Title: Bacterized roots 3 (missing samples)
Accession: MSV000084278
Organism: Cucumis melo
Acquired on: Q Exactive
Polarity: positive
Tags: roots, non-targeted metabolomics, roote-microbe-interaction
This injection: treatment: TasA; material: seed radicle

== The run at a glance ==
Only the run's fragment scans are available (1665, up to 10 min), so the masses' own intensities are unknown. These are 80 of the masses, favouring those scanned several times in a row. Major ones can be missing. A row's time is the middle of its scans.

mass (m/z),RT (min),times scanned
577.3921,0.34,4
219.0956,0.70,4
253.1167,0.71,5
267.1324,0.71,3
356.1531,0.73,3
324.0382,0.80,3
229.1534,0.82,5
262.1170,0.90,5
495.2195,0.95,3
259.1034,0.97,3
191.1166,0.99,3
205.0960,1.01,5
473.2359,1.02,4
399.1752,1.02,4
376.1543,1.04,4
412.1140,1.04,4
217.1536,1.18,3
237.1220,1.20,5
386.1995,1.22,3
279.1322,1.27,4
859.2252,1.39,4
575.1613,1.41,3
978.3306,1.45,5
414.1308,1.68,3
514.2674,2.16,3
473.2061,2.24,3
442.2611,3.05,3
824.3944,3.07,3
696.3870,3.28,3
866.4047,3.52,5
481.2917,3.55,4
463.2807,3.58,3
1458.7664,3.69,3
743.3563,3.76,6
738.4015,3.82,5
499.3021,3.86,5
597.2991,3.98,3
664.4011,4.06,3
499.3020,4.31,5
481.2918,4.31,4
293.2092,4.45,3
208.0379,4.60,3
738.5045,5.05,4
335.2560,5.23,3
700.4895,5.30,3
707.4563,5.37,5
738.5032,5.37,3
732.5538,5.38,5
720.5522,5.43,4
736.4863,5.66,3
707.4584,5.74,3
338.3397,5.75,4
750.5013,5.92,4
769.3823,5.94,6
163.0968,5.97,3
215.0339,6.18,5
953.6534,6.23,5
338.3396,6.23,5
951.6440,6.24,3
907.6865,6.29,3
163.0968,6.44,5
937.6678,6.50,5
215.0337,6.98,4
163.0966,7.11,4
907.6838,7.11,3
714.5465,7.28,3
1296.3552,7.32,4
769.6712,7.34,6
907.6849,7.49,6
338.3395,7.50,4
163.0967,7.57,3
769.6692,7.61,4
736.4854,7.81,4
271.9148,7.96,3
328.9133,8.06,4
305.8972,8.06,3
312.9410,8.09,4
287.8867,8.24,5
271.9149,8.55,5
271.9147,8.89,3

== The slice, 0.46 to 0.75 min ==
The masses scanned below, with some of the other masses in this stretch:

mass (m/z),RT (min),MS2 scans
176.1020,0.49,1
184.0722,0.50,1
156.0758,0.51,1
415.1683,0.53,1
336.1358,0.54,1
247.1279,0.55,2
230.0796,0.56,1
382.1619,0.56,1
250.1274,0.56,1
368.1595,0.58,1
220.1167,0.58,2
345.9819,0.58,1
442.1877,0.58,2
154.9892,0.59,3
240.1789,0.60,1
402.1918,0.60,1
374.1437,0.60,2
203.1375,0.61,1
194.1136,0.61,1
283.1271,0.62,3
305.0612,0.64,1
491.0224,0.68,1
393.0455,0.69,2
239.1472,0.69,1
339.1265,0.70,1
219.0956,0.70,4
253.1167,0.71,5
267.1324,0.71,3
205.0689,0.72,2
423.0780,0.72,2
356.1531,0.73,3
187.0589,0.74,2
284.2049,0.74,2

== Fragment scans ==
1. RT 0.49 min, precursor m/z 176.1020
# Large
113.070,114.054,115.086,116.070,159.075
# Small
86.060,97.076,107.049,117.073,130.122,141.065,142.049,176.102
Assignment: Neutral formula C6H13N3O3 ([M+H]+); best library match Citrulline, SMILES NC(=O)NCCCC(N)C(=O)O. Class: Organic acids and derivatives / Carboxylic acids and derivatives.
Annotated peaks: m/z 176.102 precursor; m/z 159.075 C6H11N2O3+ (NH3 lost); m/z 141.065 C6H9N2O2+ (H2O + NH3 lost); m/z 116.070 C5H10NO2+ (piece *CCCC(N)C(=O)O); m/z 115.086 C5H11N2O+ (CH3NO2 lost); m/z 114.054 C5H8NO2+ (CH6N2O lost); m/z 113.070 C5H9N2O+ (CH5NO2 lost); m/z 97.076 C5H9N2+ (CH5NO3 lost); m/z 86.060 C4H8NO+ (C2H6N2O2 lost)

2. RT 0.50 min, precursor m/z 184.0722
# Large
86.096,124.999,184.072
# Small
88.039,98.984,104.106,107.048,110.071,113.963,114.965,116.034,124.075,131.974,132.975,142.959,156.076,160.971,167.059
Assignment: [M]+ of C5H15NO4P: Phosphocholine, C[N+](C)(C)CCOP(=O)([O-])O. Estimated probability 0.94.
Candidates for C5H14NO4P [M]+, with the chance of each: Phosphocholine, C[N+](C)(C)CCOP(=O)([O-])O, p=0.94; other, p=0.06
Annotated peaks: m/z 184.072 precursor; m/z 124.999 C2H6O4P+ (C3H9N lost); m/z 98.984 H4O4P+ (C5H11N lost); m/z 86.096 C5H12N+ (H3PO4 lost)

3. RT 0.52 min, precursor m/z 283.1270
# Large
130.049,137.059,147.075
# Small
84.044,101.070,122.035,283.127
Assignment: Likely formula C13H18N2O5 ([M+H]+, ion C13H19N2O5+). Estimated probability 1.00. Class: Carboxylic acids and derivatives.
Candidates for C13H18N2O5 [M+H]+, with the chance of each: COc1cc(CNC(CCC(N)=O)C(=O)O)ccc1O, p=0.13; COc1cc(CNC(=O)CCC(N)C(=O)O)ccc1O (in silico), p=0.06; other, p=0.81
Annotated peaks: m/z 283.127 precursor; m/z 147.075 C5H11N2O3+ (C8H8O2 lost); m/z 137.059 C8H9O2+ (C5H10N2O3 lost); m/z 130.049 C5H8NO3+ (C8H11NO2 lost); m/z 84.044 C4H6NO+ (C9H13NO4 lost)

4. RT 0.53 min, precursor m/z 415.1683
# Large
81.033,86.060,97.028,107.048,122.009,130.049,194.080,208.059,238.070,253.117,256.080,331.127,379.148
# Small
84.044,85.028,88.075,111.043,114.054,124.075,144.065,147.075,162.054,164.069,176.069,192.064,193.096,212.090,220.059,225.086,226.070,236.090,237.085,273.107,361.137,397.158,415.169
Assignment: Likely formula C18H26N2O9 ([M+H]+, ion C18H27N2O9+). Estimated probability 0.96. Class: Carboxylic acids and derivatives.
Annotated peaks: m/z 415.169 precursor; m/z 397.158 C18H25N2O8+ (H2O lost); m/z 379.148 C18H23N2O7+ (2 H2O lost); m/z 361.137 C18H21N2O6+ (3 H2O lost); m/z 331.127 C17H19N2O5+; m/z 273.107 C11H17N2O6+ (C7H10O3 lost); m/z 256.080 C11H14NO6+ (C7H13NO3 lost); m/z 253.117 C12H17N2O4+ (C6H10O5 lost); m/z 238.070 C11H12NO5+ (C7H15NO4 lost); m/z 236.090 C12H14NO4+ (C6H13NO5 lost); m/z 226.070 C10H12NO5+ (C8H15NO4 lost); m/z 225.086 C10H13N2O4+ (C8H14O5 lost); m/z 212.090 C10H14NO4+; m/z 208.059 C10H10NO4+; m/z 194.080 C10H12NO3+; m/z 193.096 C10H13N2O2+; m/z 192.064 C10H10NO3+; m/z 176.069 C10H10NO2+; m/z 164.069 C9H10NO2+; m/z 162.054 C9H8NO2+; m/z 147.075 C5H11N2O3+; m/z 130.049 C5H8NO3+; m/z 124.075 C7H10NO+; m/z 122.009 C2H4NO5+; m/z 114.054 C5H8NO2+; m/z 111.043 C6H7O2+; m/z 107.048 C7H7O+; m/z 97.028 C5H5O2+; m/z 88.075 C4H10NO+; m/z 86.060 C4H8NO+; m/z 85.028 C4H5O2+; m/z 84.044 C4H6NO+; m/z 81.033 C5H5O+

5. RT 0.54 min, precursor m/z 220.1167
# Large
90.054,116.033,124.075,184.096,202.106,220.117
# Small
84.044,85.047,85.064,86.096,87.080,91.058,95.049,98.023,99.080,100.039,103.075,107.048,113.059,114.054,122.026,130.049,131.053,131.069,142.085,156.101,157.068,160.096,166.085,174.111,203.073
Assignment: Level 2: pantothenic acid | C9H17NO5 | [M+H]+ | CC(C)(CO)C(O)C(=O)NCCC(=O)O. Class: Organic oxygen compounds / Organooxygen compounds.
Annotated peaks: m/z 220.117 precursor; m/z 202.106 C9H16NO4+ (H2O lost); m/z 184.096 C9H14NO3+ (2 H2O lost); m/z 174.111 C8H16NO3+ (CH2O2 lost); m/z 166.085 C9H12NO2+ (3 H2O lost); m/z 160.096 C7H14NO3+ (piece *CNC(=O)C(O)C(C)(C)CO); m/z 156.101 C8H14NO2+ (CH2O2 + H2O lost); m/z 142.085 C7H12NO2+ (C2H6O3 lost); m/z 131.069 C6H11O3+ (piece *C(=O)C(O)C(C)(C)CO); m/z 124.075 C7H10NO+; m/z 116.033 C4H6NO3+ (piece *C(=O)NCCC(=O)O); m/z 113.059 C6H9O2+ (C3H9NO3 lost); m/z 103.075 C5H11O2+ (piece *C(O)C(C)(C)CO); m/z 100.039 C4H6NO2+ (C5H12O3 lost); m/z 98.023 C4H4NO2+; m/z 95.049 C6H7O+; m/z 90.054 C3H8NO2+ (C6H10O3 lost); m/z 87.080 C5H11O+ (C4H7NO4 lost); m/z 86.096 C5H12N+ (C4H6O5 lost); m/z 85.064 C5H9O+ (C4H9NO4 lost)

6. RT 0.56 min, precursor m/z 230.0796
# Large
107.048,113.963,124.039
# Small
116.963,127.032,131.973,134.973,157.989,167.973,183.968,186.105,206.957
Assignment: Ion formula C13H12NO3+; adduct and structure open. Estimated probability 0.92.
Annotated peaks: m/z 124.039 C6H6NO2+ (C7H6O lost); m/z 107.048 C7H7O+ (C6H5NO2 lost)

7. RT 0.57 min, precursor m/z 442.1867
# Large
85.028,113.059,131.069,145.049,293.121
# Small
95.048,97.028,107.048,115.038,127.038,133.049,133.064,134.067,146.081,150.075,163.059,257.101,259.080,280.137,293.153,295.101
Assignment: Likely formula C17H28O12 ([M+NH4]+, ion C17H32NO12+). Estimated probability 0.99.
Annotated peaks: m/z 293.121 C12H21O8+ (C5H11NO4 lost); m/z 163.059 C6H11O5+; m/z 145.049 C6H9O4+; m/z 131.069 C6H11O3+; m/z 127.038 C6H7O3+; m/z 115.038 C5H7O3+; m/z 113.059 C6H9O2+; m/z 97.028 C5H5O2+; m/z 85.028 C4H5O2+

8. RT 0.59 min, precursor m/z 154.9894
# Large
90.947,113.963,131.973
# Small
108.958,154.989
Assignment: Likely inorganic or metal-containing ion. Estimated probability 0.80.

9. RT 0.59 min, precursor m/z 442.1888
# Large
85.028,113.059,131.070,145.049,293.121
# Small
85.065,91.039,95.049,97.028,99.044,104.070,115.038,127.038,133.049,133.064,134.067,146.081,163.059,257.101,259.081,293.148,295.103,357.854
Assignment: Likely formula C17H28O12 ([M+NH4]+, ion C17H32NO12+). Estimated probability 0.99.
Annotated peaks: m/z 293.121 C12H21O8+ (C5H11NO4 lost); m/z 163.059 C6H11O5+; m/z 145.049 C6H9O4+; m/z 131.070 C6H11O3+; m/z 127.038 C6H7O3+; m/z 115.038 C5H7O3+; m/z 113.059 C6H9O2+; m/z 97.028 C5H5O2+; m/z 95.049 C6H7O+; m/z 85.028 C4H5O2+

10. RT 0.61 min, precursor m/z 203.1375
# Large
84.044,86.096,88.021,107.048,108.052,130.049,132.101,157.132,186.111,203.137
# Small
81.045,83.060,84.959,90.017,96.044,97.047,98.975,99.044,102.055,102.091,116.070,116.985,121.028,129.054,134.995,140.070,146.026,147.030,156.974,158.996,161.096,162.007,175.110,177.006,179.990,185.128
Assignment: Likely formula C9H18N2O3 ([M+H]+, ion C9H19N2O3+). Estimated probability 0.87.
Candidates for C9H18N2O3 [M+H]+, with the chance of each: H-Beta-Ala-Leu-OH, CC(C)CC(NC(=O)CCN)C(=O)O, p=0.07; Ala-Leu, CC(C)CC(NC(=O)C(C)N)C(=O)O, p=0.05; Ala-Ile, CCC(C)C(NC(=O)C(C)N)C(=O)O, p=0.03; other, p=0.85
Annotated peaks: m/z 203.137 precursor; m/z 186.111 C9H16NO3+ (NH3 lost); m/z 157.132 C8H17N2O+ (CH2O2 lost); m/z 140.070 C7H10NO2+; m/z 132.101 C6H14NO2+ (C3H5NO lost); m/z 130.049 C5H8NO3+ (C4H11N lost); m/z 107.048 C7H7O+; m/z 96.044 C5H6NO+; m/z 86.096 C5H12N+ (C4H7NO3 lost); m/z 84.044 C4H6NO+ (C5H13NO2 lost)

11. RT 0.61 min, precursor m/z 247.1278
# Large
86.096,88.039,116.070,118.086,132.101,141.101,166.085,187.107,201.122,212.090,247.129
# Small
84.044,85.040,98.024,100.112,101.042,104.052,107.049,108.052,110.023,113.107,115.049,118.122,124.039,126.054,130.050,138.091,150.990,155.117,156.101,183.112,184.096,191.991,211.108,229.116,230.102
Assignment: C10H18N2O5, [M+H]+: aspartylleucine or an isomer (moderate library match). CC(C)CC(NC(=O)C(N)CC(=O)O)C(=O)O. Belongs to Organic acids and derivatives > Carboxylic acids and derivatives.
Annotated peaks: m/z 247.129 precursor; m/z 229.116 C10H17N2O4+ (H2O lost); m/z 212.090 C10H14NO4+ (H2O + NH3 lost); m/z 201.122 C9H17N2O3+ (CH2O2 lost); m/z 187.107 C8H15N2O3+ (C2H4O2 lost); m/z 184.096 C9H14NO3+ (CH5NO2 lost); m/z 183.112 C9H15N2O2+ (CH2O2 + H2O lost); m/z 166.085 C9H12NO2+; m/z 156.101 C8H14NO2+ (C2H5NO3 lost); m/z 155.117 C8H15N2O+ (C2H4O4 lost); m/z 141.101 C7H13N2O+ (C3H6O4 lost); m/z 132.101 C6H14NO2+ (C4H5NO3 lost); m/z 124.039 C6H6NO2+; m/z 116.070 C5H10NO2+ (C5H9NO3 lost); m/z 115.049 C4H7N2O2+ (C6H12O3 lost); m/z 113.107 C6H13N2+ (C4H6O5 lost); m/z 110.023 C5H4NO2+; m/z 98.024 C4H4NO2+ (C6H15NO3 lost); m/z 88.039 C3H6NO2+ (C7H13NO3 lost); m/z 86.096 C5H12N+ (C5H7NO5 lost); m/z 85.040 C3H5N2O+ (C7H14O4 lost); m/z 84.044 C4H6NO+ (C6H13NO4 lost)

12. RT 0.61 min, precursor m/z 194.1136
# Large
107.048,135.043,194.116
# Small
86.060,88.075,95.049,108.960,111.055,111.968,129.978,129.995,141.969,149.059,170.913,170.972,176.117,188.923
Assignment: Ion formula C11H16NO2+; adduct and structure open. Estimated probability 0.91.
Annotated peaks: m/z 194.116 precursor; m/z 135.043 C8H7O2+ (C3H9N lost); m/z 107.048 C7H7O+ (C4H9NO lost)

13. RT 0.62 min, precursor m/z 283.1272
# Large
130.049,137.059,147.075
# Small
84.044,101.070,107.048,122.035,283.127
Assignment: Likely formula C13H18N2O5 ([M+H]+, ion C13H19N2O5+). Estimated probability 1.00. Class: Carboxylic acids and derivatives.
Candidates for C13H18N2O5 [M+H]+, with the chance of each: COc1cc(CNC(CCC(N)=O)C(=O)O)ccc1O, p=0.13; COc1cc(CNC(=O)CCC(N)C(=O)O)ccc1O (in silico), p=0.06; other, p=0.81
Annotated peaks: m/z 283.127 precursor; m/z 147.075 C5H11N2O3+ (C8H8O2 lost); m/z 137.059 C8H9O2+ (C5H10N2O3 lost); m/z 130.049 C5H8NO3+ (C8H11NO2 lost); m/z 84.044 C4H6NO+ (C9H13NO4 lost)

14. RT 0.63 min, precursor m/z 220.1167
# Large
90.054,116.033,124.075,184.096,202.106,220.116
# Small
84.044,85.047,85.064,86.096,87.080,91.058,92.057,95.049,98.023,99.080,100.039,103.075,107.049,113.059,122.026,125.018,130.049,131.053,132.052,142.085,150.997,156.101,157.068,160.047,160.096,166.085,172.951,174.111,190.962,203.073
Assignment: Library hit: pantothenic acid; C9H17NO5; [M+H]+; CC(C)(CO)C(O)C(=O)NCCC(=O)O. Belongs to Organooxygen compounds.
Annotated peaks: m/z 220.116 precursor; m/z 202.106 C9H16NO4+ (H2O lost); m/z 184.096 C9H14NO3+ (2 H2O lost); m/z 174.111 C8H16NO3+ (CH2O2 lost); m/z 166.085 C9H12NO2+ (3 H2O lost); m/z 160.096 C7H14NO3+ (piece *CNC(=O)C(O)C(C)(C)CO); m/z 156.101 C8H14NO2+ (CH2O2 + H2O lost); m/z 142.085 C7H12NO2+ (C2H6O3 lost); m/z 124.075 C7H10NO+; m/z 116.033 C4H6NO3+ (piece *C(=O)NCCC(=O)O); m/z 113.059 C6H9O2+ (C3H9NO3 lost); m/z 103.075 C5H11O2+ (piece *C(O)C(C)(C)CO); m/z 100.039 C4H6NO2+ (C5H12O3 lost); m/z 98.023 C4H4NO2+; m/z 95.049 C6H7O+; m/z 90.054 C3H8NO2+ (C6H10O3 lost); m/z 87.080 C5H11O+ (C4H7NO4 lost); m/z 86.096 C5H12N+ (C4H6O5 lost); m/z 85.064 C5H9O+ (C4H9NO4 lost)

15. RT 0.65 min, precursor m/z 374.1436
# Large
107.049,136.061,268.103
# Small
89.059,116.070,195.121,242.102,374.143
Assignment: Likely formula C17H19N5O5 ([M+H]+, ion C17H20N5O5+). Estimated probability 0.84. Class: Purine nucleosides.
Annotated peaks: m/z 374.143 precursor; m/z 268.103 C10H14N5O4+ (C7H6O lost); m/z 242.102 C12H12N5O+ (C5H8O4 lost); m/z 136.061 C5H6N5+; m/z 107.049 C7H7O+

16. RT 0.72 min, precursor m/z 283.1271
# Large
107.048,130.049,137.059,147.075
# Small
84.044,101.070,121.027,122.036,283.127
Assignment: Likely formula C13H18N2O5 ([M+H]+, ion C13H19N2O5+). Estimated probability 1.00. Class: Carboxylic acids and derivatives.
Candidates for C13H18N2O5 [M+H]+, with the chance of each: COc1cc(CNC(CCC(N)=O)C(=O)O)ccc1O, p=0.13; COc1cc(CNC(=O)CCC(N)C(=O)O)ccc1O (in silico), p=0.06; other, p=0.81
Annotated peaks: m/z 283.127 precursor; m/z 147.075 C5H11N2O3+ (C8H8O2 lost); m/z 137.059 C8H9O2+ (C5H10N2O3 lost); m/z 130.049 C5H8NO3+ (C8H11NO2 lost); m/z 107.048 C7H7O+ (C6H12N2O4 lost); m/z 84.044 C4H6NO+ (C9H13NO4 lost)

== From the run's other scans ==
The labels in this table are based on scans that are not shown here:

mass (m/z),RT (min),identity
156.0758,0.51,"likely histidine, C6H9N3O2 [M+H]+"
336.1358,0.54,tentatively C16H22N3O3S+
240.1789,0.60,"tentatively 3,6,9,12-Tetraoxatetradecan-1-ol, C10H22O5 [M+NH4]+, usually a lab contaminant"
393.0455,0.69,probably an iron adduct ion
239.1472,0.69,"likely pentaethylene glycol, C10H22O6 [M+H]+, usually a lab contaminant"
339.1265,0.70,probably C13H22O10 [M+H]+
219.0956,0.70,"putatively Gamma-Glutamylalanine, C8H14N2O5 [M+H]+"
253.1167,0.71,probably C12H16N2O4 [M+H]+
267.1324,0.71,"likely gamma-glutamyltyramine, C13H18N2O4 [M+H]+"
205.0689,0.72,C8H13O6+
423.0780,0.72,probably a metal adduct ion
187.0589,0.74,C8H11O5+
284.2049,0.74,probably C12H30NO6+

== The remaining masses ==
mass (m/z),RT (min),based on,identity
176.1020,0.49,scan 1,"putatively Citrulline, C6H13N3O3 [M+H]+"
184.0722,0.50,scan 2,"Phosphocholine, C5H15NO4P [M]+"
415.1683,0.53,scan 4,probably C18H26N2O9 [M+H]+
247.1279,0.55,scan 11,"tentatively aspartylleucine or an isomer, C10H18N2O5 [M+H]+"
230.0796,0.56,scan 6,C13H12NO3+
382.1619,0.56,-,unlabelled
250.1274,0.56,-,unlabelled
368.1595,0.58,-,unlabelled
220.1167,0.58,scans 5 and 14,"putatively pantothenic acid, C9H17NO5 [M+H]+"
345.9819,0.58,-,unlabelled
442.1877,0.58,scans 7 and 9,probably C17H28O12 [M+NH4]+
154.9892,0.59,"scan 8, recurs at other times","probably an inorganic or metal-containing ion (perhaps background, or a peak's tail)"
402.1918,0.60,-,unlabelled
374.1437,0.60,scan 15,probably C17H19N5O5 [M+H]+
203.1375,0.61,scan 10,probably C9H18N2O3 [M+H]+
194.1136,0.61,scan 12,C11H16NO2+
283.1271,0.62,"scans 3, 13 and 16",probably C13H18N2O5 [M+H]+
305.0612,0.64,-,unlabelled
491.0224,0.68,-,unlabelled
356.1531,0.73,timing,probably [M+NH4]+ of the molecule that gives 339.1265 (C13H22O10)

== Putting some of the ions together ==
- At 0.70 min, 2 masses probably come from one molecule, C13H22O10: 339.1265 [M+H]+ and 356.1531 [M+NH4]+.